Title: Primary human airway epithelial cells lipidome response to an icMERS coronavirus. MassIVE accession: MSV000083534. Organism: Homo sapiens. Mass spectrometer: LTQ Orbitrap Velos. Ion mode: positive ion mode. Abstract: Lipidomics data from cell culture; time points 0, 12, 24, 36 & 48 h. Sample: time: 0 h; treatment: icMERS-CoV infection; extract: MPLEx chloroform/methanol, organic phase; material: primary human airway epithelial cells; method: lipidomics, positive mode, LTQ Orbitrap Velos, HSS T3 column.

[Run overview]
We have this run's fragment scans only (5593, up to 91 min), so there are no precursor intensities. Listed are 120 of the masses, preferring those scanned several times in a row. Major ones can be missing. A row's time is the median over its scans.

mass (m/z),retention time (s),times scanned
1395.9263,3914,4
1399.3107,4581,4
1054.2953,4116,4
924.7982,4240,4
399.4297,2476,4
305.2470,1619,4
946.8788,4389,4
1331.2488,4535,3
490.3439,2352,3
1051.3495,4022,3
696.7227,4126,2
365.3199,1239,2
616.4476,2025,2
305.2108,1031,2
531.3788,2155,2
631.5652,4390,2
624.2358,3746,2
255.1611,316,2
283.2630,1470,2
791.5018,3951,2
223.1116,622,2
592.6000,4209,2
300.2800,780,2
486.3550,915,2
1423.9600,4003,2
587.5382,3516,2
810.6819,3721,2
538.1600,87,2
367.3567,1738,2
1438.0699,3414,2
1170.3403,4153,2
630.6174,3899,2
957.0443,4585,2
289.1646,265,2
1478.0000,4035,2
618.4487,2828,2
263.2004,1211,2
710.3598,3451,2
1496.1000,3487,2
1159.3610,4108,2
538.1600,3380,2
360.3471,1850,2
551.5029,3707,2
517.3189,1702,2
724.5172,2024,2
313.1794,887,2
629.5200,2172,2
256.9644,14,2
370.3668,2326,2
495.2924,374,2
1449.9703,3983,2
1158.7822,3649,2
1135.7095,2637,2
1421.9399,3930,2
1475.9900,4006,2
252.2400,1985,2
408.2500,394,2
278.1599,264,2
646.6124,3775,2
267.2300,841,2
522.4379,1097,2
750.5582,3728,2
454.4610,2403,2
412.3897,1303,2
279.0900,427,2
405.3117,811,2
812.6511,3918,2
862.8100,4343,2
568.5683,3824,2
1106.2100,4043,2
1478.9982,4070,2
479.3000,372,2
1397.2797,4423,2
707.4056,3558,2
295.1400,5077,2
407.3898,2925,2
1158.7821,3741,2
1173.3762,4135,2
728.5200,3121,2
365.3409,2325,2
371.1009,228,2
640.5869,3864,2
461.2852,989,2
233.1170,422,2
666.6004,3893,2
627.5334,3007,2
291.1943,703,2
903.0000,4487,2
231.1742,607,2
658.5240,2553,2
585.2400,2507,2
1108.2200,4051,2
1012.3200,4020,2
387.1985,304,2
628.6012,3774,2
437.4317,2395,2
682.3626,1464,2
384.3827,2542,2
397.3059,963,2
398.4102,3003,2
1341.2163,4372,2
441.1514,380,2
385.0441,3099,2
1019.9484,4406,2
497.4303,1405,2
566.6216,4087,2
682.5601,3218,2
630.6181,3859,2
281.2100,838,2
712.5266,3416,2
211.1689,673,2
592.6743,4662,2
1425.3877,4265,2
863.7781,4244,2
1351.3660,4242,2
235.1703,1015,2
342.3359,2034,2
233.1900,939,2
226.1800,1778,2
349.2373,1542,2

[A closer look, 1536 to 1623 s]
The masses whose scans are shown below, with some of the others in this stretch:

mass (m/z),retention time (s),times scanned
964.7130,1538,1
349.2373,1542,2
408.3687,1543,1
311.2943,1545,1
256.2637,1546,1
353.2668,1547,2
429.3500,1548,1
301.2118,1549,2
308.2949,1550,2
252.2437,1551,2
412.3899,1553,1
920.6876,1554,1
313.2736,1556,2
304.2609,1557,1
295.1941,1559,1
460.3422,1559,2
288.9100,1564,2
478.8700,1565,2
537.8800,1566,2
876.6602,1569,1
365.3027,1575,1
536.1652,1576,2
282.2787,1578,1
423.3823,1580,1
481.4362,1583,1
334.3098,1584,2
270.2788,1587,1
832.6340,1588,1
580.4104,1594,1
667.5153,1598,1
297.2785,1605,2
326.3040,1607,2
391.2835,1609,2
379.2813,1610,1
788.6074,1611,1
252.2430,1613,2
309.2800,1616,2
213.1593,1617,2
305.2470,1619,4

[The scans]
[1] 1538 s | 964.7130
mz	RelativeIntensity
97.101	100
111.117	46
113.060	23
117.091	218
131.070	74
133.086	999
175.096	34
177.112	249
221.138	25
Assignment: [M+NH4]+ of C48H98O17; a weak lead is CCCCCCCCCCCCCCCCOCCOCCOCCOCCOCCOCCOCCOCCOCCOCCOCCOCCOCCOCCOCCOCCO or something close to it. Class: Organooxygen compounds.
Possible structures for C48H98O17 [M+NH4]+ (probability):
  CCCCCCCCCCCCCCCCOCCOCCOCCOCCOCCOCCOCCOCCOCCOCCOCCOCCOCCOCCOCCOCCO: 43%
  other: 57%
Annotated peaks:
  177.112 = C8H17O4+
  133.086 = C6H13O3+
  131.070 = C6H11O3+
  117.091 = C6H13O2+
  111.117 = C8H15+
  97.101 = C7H13+

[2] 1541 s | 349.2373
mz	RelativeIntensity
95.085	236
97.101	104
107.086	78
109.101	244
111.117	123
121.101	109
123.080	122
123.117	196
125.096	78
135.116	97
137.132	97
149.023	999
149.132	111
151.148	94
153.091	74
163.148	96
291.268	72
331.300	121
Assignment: Ion C21H33O4+, likely [M+H]+ of C21H32O4; structure open.
Annotated peaks:
  163.148 = C12H19+
  153.091 = C9H13O2+
  151.148 = C11H19+
  149.132 = C11H17+
  149.023 = C8H5O3+
  137.132 = C10H17+
  135.116 = C10H15+
  125.096 = C8H13O+
  123.117 = C9H15+
  123.080 = C8H11O+
  121.101 = C9H13+
  111.117 = C8H15+
  109.101 = C8H13+
  107.086 = C8H11+
  97.101 = C7H13+
  95.085 = C7H11+

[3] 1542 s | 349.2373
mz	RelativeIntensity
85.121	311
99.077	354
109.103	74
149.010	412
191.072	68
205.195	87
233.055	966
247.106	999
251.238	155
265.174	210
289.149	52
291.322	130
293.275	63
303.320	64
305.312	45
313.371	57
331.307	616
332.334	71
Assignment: Composition C21H33O4+; not identified further. A better scan would help confirm this. Much of the strong signal is not assigned to this ion.

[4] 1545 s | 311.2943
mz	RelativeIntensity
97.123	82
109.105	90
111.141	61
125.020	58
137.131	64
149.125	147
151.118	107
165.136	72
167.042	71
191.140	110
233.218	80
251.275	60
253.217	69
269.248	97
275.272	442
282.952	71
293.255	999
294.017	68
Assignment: Ion formula probably C20H39O2+. Much of the strong signal is not assigned to this ion.

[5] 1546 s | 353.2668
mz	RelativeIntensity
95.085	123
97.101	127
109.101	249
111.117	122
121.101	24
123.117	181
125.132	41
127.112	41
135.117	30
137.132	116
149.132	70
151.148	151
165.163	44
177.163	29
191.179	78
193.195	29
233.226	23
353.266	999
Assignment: Low-mass fragments fit 165.163 C12H21+, 151.148 C11H19+, 149.132 C11H17+, 137.132 C10H17+, 135.117 C10H15+, 127.112 C8H15O+, 125.132 C9H17+, 123.117 C9H15+, 121.101 C9H13+, 111.117 C8H15+, 109.101 C8H13+, 97.101 C7H13+, 95.085 C7H11+. Candidate ion formulas, none certain: C21H37O4+, score 0.50. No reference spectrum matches.

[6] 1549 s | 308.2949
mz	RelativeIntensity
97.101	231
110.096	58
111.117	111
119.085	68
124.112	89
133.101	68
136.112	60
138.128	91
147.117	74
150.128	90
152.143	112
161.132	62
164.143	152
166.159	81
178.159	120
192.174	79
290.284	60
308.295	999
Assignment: Ion C20H38NO+, likely [M+H]+ of C20H37NO; structure open.
Annotated peaks:
  308.295 = precursor
  290.284 = C20H36N+ (H2O lost)
  192.174 = C13H22N+
  178.159 = C12H20N+
  166.159 = C11H20N+
  164.143 = C11H18N+
  161.132 = C12H17+
  152.143 = C10H18N+
  150.128 = C10H16N+
  147.117 = C11H15+
  138.128 = C9H16N+
  136.112 = C9H14N+
  133.101 = C10H13+
  124.112 = C8H14N+
  119.085 = C9H11+
  111.117 = C8H15+
  110.096 = C7H12N+
  97.101 = C7H13+

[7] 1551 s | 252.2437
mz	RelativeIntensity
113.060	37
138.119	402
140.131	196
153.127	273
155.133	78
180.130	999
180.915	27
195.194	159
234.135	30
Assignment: Composition C15H30N3+; not identified further. A better scan would help confirm this. Much of the strong signal is not assigned to this ion.

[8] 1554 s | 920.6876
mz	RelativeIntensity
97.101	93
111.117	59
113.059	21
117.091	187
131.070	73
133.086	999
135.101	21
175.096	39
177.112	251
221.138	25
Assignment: Ion C46H98NO16+, likely [M+NH4]+ of C46H94O16; structure open.
Possible structures for C46H94O16 [M+NH4]+ (probability):
  CCCCCCCCCCCCCCCCOCCOCCOCCOCCOCCOCCOCCOCCOCCOCCOCCOCCOCCOCCOCCO: 45%
  other: 55%
Annotated peaks:
  177.112 = C8H17O4+
  133.086 = C6H13O3+
  131.070 = C6H11O3+
  117.091 = C6H13O2+
  111.117 = C8H15+
  97.101 = C7H13+

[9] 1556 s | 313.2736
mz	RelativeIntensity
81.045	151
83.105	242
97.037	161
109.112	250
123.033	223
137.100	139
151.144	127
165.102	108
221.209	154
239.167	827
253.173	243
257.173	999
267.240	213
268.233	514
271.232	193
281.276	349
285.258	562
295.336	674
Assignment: Composition C19H37O3+; not identified further. A better scan would help confirm this. Much of the strong signal is not assigned to this ion.

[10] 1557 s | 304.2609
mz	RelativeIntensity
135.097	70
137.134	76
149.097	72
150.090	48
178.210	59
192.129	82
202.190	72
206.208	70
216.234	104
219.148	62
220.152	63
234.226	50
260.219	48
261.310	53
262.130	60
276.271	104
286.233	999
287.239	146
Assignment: Ion formula probably C18H35NNaO+. This ion alone may not settle the call. Much of the strong signal is not assigned to this ion.

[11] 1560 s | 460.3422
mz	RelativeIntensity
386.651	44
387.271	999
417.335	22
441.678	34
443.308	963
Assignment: Composition C28H46NO4+; not identified further. A better scan would help confirm this. Much of the strong signal is not assigned to this ion.

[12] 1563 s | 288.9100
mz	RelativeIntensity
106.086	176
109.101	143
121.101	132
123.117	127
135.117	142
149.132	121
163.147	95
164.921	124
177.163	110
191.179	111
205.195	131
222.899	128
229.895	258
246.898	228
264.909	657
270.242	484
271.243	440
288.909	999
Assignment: No formula scored well. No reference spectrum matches.

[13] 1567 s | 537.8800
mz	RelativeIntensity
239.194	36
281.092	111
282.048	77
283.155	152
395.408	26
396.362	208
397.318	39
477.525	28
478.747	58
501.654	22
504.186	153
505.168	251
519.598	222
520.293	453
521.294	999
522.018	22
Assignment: Likely inorganic or metal-containing ion. A better scan would help confirm this.

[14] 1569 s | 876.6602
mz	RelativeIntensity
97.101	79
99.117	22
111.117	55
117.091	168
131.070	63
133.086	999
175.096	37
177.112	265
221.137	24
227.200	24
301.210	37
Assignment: Ion C44H94NO15+, likely [M+NH4]+ of C44H90O15; structure open. Class: Organooxygen compounds.
Possible structures for C44H90O15 [M+NH4]+ (probability):
  CCCCCCCCCCCCCCCCOCCOCCOCCOCCOCCOCCOCCOCCOCCOCCOCCOCCOCCOCCO: 48%
  other: 52%
Annotated peaks:
  177.112 = C8H17O4+
  133.086 = C6H13O3+
  131.070 = C6H11O3+
  117.091 = C6H13O2+
  111.117 = C8H15+
  97.101 = C7H13+

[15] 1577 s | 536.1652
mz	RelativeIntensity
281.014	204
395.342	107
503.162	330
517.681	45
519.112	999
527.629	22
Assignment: Likely siloxane background ion. A better scan would help confirm this.

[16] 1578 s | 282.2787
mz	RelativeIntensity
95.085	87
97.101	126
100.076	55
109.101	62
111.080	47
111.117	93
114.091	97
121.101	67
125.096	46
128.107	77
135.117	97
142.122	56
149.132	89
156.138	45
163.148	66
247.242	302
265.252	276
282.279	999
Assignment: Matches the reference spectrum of FA 18:1 amide: C18H35NO, ion [M+H]+. Class: fatty acid amide.
Annotated peaks:
  282.279 = precursor
  265.252 = C18H33O+ (NH3 lost)
  247.242 = C18H31+ (H2O + NH3 lost)
  156.138 = C9H18NO+
  149.132 = C11H17+
  142.122 = C8H16NO+
  135.117 = C10H15+
  128.107 = C7H14NO+
  125.096 = C8H13O+
  121.101 = C9H13+
  114.091 = C6H12NO+
  111.117 = C8H15+
  111.080 = C7H11O+
  109.101 = C8H13+
  100.076 = C5H10NO+
  97.101 = C7H13+
  95.085 = C7H11+

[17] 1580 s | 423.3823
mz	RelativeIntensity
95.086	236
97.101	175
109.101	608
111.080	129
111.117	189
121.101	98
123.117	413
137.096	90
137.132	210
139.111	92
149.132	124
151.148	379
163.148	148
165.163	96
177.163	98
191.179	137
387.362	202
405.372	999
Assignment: Composition C27H51O3+; not identified further.
Annotated peaks:
  405.372 = C27H49O2+ (H2O lost)
  387.362 = C27H47O+ (2 H2O lost)
  191.179 = C14H23+
  177.163 = C13H21+
  165.163 = C12H21+
  163.148 = C12H19+
  151.148 = C11H19+
  149.132 = C11H17+
  139.111 = C9H15O+
  137.132 = C10H17+
  137.096 = C9H13O+
  123.117 = C9H15+
  121.101 = C9H13+
  111.117 = C8H15+
  111.080 = C7H11O+
  109.101 = C8H13+
  97.101 = C7H13+
  95.086 = C7H11+

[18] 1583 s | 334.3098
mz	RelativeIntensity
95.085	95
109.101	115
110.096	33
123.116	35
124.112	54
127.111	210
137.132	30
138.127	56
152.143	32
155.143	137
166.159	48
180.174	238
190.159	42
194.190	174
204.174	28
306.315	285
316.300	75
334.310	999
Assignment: Composition C22H40NO+; not identified further.
Annotated peaks:
  334.310 = precursor
  316.300 = C22H38N+ (H2O lost)
  306.315 = C21H40N+ (CO lost)
  204.174 = C14H22N+
  194.190 = C13H24N+
  190.159 = C13H20N+
  180.174 = C12H22N+
  166.159 = C11H20N+
  155.143 = C10H19O+
  152.143 = C10H18N+
  138.127 = C9H16N+
  137.132 = C10H17+
  127.111 = C8H15O+
  124.112 = C8H14N+
  123.116 = C9H15+
  110.096 = C7H12N+
  109.101 = C8H13+
  95.085 = C7H11+

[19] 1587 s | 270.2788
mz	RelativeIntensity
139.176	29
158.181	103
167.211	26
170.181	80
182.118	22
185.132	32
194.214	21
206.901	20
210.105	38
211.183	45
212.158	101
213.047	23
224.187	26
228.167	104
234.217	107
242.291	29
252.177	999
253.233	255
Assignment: Ion formula probably C17H36NO+.

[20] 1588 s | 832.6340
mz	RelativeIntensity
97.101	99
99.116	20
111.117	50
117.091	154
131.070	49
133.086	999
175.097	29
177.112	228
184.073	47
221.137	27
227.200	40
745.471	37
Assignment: Ion C42H90NO14+, likely [M+NH4]+ of C42H86O14; structure open. Class: Organooxygen compounds.
Possible structures for C42H86O14 [M+NH4]+ (probability):
  CCCCCCCCCCCCCCCCOCCOCCOCCOCCOCCOCCOCCOCCOCCOCCOCCOCCOCCO: 55%
  other: 45%
Annotated peaks:
  177.112 = C8H17O4+
  133.086 = C6H13O3+
  131.070 = C6H11O3+
  117.091 = C6H13O2+
  111.117 = C8H15+
  97.101 = C7H13+

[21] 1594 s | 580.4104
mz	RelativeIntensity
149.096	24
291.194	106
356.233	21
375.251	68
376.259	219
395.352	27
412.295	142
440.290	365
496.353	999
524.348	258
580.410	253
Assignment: Ion formula probably C35H54N3O4+.
Annotated peaks:
  580.410 = precursor
  524.348 = C31H46N3O4+ (C4H8 lost)
  496.353 = C30H46N3O3+ (C5H8O lost)
  440.290 = C26H38N3O3+
  412.295 = C25H38N3O2+
  376.259 = C21H34N3O3+
  291.194 = C16H25N3O2+•

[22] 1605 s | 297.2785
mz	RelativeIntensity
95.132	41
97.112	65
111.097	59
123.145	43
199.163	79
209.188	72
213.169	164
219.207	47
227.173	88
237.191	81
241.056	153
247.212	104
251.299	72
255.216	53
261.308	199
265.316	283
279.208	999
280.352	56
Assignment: Composition C19H37O2+; not identified further. A better scan would help confirm this. Much of the strong signal is not assigned to this ion.

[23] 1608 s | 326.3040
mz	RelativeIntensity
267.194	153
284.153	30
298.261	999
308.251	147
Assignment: Ion formula probably C20H40NO2+. Much of the strong signal is not assigned to this ion.

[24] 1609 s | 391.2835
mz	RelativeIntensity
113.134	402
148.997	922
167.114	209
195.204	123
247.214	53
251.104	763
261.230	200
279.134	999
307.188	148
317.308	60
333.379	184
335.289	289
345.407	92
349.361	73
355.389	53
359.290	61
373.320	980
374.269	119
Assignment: Composition C24H39O4+; not identified further. A better scan would help confirm this. Much of the strong signal is not assigned to this ion.

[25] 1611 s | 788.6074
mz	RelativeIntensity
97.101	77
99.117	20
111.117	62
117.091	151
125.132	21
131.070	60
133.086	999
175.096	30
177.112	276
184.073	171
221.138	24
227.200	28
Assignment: [M+NH4]+ of C40H82O13; a weak lead is CCCCCCCCCCCCCCCCOCCOCCOCCOCCOCCOCCOCCOCCOCCOCCOCCOCCO or something close to it. Class: Organooxygen compounds.
Annotated peaks:
  177.112 = C8H17O4+
  133.086 = C6H13O3+
  131.070 = C6H11O3+
  117.091 = C6H13O2+
  111.117 = C8H15+
  97.101 = C7H13+

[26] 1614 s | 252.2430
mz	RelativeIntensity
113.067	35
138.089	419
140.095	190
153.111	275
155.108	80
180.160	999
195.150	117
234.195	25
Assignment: Composition C15H30N3+; not identified further. A better scan would help confirm this. Much of the strong signal is not assigned to this ion.

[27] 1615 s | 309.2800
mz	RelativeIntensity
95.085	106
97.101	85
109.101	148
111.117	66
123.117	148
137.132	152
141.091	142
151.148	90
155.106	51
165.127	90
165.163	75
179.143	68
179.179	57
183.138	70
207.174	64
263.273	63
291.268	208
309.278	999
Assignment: Composition C20H37O2+; not identified further.
Annotated peaks:
  309.278 = precursor
  291.268 = C20H35O+ (H2O lost)
  263.273 = C19H35+ (CH2O2 lost)
  207.174 = C14H23O+
  183.138 = C11H19O2+
  179.179 = C13H23+
  179.143 = C12H19O+
  165.163 = C12H21+
  165.127 = C11H17O+
  155.106 = C9H15O2+
  151.148 = C11H19+
  141.091 = C8H13O2+
  137.132 = C10H17+
  123.117 = C9H15+
  111.117 = C8H15+
  109.101 = C8H13+
  97.101 = C7H13+
  95.085 = C7H11+

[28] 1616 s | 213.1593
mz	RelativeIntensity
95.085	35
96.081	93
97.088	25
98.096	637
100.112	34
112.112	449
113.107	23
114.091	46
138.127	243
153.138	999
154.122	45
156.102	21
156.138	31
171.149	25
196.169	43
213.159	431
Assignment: Ion C11H21N2O2+, likely [M+H]+ of C11H20N2O2; structure open.
Annotated peaks:
  213.159 = precursor
  154.122 = C9H16NO+ (C2H5NO lost)
  153.138 = C9H17N2+ (C2H4O2 lost)
  138.127 = C9H16N+ (C2H5NO2 lost)
  114.091 = C6H12NO+ (C5H9NO lost)
  112.112 = C7H14N+
  98.096 = C6H12N+
  96.081 = C6H10N+

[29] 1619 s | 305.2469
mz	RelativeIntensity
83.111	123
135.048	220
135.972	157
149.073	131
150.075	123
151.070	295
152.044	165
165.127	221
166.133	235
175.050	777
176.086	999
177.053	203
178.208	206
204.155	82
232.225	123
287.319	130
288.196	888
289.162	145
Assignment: Ion formula probably C20H33O2+. Much of the strong signal is not assigned to this ion.

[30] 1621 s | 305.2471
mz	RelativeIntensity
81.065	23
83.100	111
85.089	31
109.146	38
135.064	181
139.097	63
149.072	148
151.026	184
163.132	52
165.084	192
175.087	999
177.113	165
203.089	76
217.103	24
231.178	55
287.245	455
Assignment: Composition C20H33O2+; not identified further. A better scan would help confirm this. Much of the strong signal is not assigned to this ion.

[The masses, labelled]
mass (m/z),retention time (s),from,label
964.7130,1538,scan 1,"tentatively CCCCCCCCCCCCCCCCOCCOCCOCCOCCOCCOCCOCCOCCOCCOCCOCCOCCOCCOCCOCCOCCO or an isomer, C48H98O17 [M+NH4]+, usually a lab contaminant"
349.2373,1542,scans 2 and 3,probably C21H32O4 [M+H]+
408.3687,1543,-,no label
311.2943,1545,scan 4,tentatively C20H39O2+ (the spectrum may be mixed)
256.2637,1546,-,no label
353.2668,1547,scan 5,no label
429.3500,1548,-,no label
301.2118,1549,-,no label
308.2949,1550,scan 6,probably C20H37NO [M+H]+
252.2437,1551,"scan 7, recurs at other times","probably C15H30N3+ (the spectrum may be mixed) (perhaps background, or a peak's tail)"
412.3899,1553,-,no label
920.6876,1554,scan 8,probably C46H94O16 [M+NH4]+
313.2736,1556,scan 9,probably C19H37O3+ (the spectrum may be mixed)
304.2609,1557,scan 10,tentatively C18H35NNaO+ (the spectrum may be mixed)
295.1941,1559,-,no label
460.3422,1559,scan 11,probably C28H46NO4+ (the spectrum may be mixed)
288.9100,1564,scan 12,no label
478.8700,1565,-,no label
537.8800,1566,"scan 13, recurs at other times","probably an inorganic or metal-containing ion (perhaps background, or a peak's tail)"
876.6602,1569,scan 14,probably C44H90O15 [M+NH4]+
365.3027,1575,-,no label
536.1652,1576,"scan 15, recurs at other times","probably a siloxane background ion (perhaps background, or a peak's tail)"
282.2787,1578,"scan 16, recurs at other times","putatively FA 18:1 amide, C18H35NO [M+H]+, usually a lab contaminant (perhaps background, or a peak's tail)"
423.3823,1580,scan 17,C27H51O3+
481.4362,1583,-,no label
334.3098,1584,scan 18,C22H40NO+
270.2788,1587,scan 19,tentatively C17H36NO+
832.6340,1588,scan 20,probably C42H86O14 [M+NH4]+
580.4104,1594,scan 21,tentatively C35H54N3O4+
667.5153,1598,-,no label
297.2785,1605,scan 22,probably C19H37O2+ (the spectrum may be mixed)
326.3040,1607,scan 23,tentatively C20H40NO2+ (the spectrum may be mixed)
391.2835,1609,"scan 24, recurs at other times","probably C24H39O4+ (the spectrum may be mixed) (perhaps background, or a peak's tail)"
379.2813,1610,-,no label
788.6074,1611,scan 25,"tentatively CCCCCCCCCCCCCCCCOCCOCCOCCOCCOCCOCCOCCOCCOCCOCCOCCOCCO or an isomer, C40H82O13 [M+NH4]+, usually a lab contaminant"
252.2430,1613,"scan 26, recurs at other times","probably C15H30N3+ (the spectrum may be mixed) (perhaps background, or a peak's tail)"
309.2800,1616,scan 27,C20H37O2+
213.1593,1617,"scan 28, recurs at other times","probably C11H20N2O2 [M+H]+ (perhaps background, or a peak's tail)"
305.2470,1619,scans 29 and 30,tentatively C20H33O2+ (the spectrum may be mixed)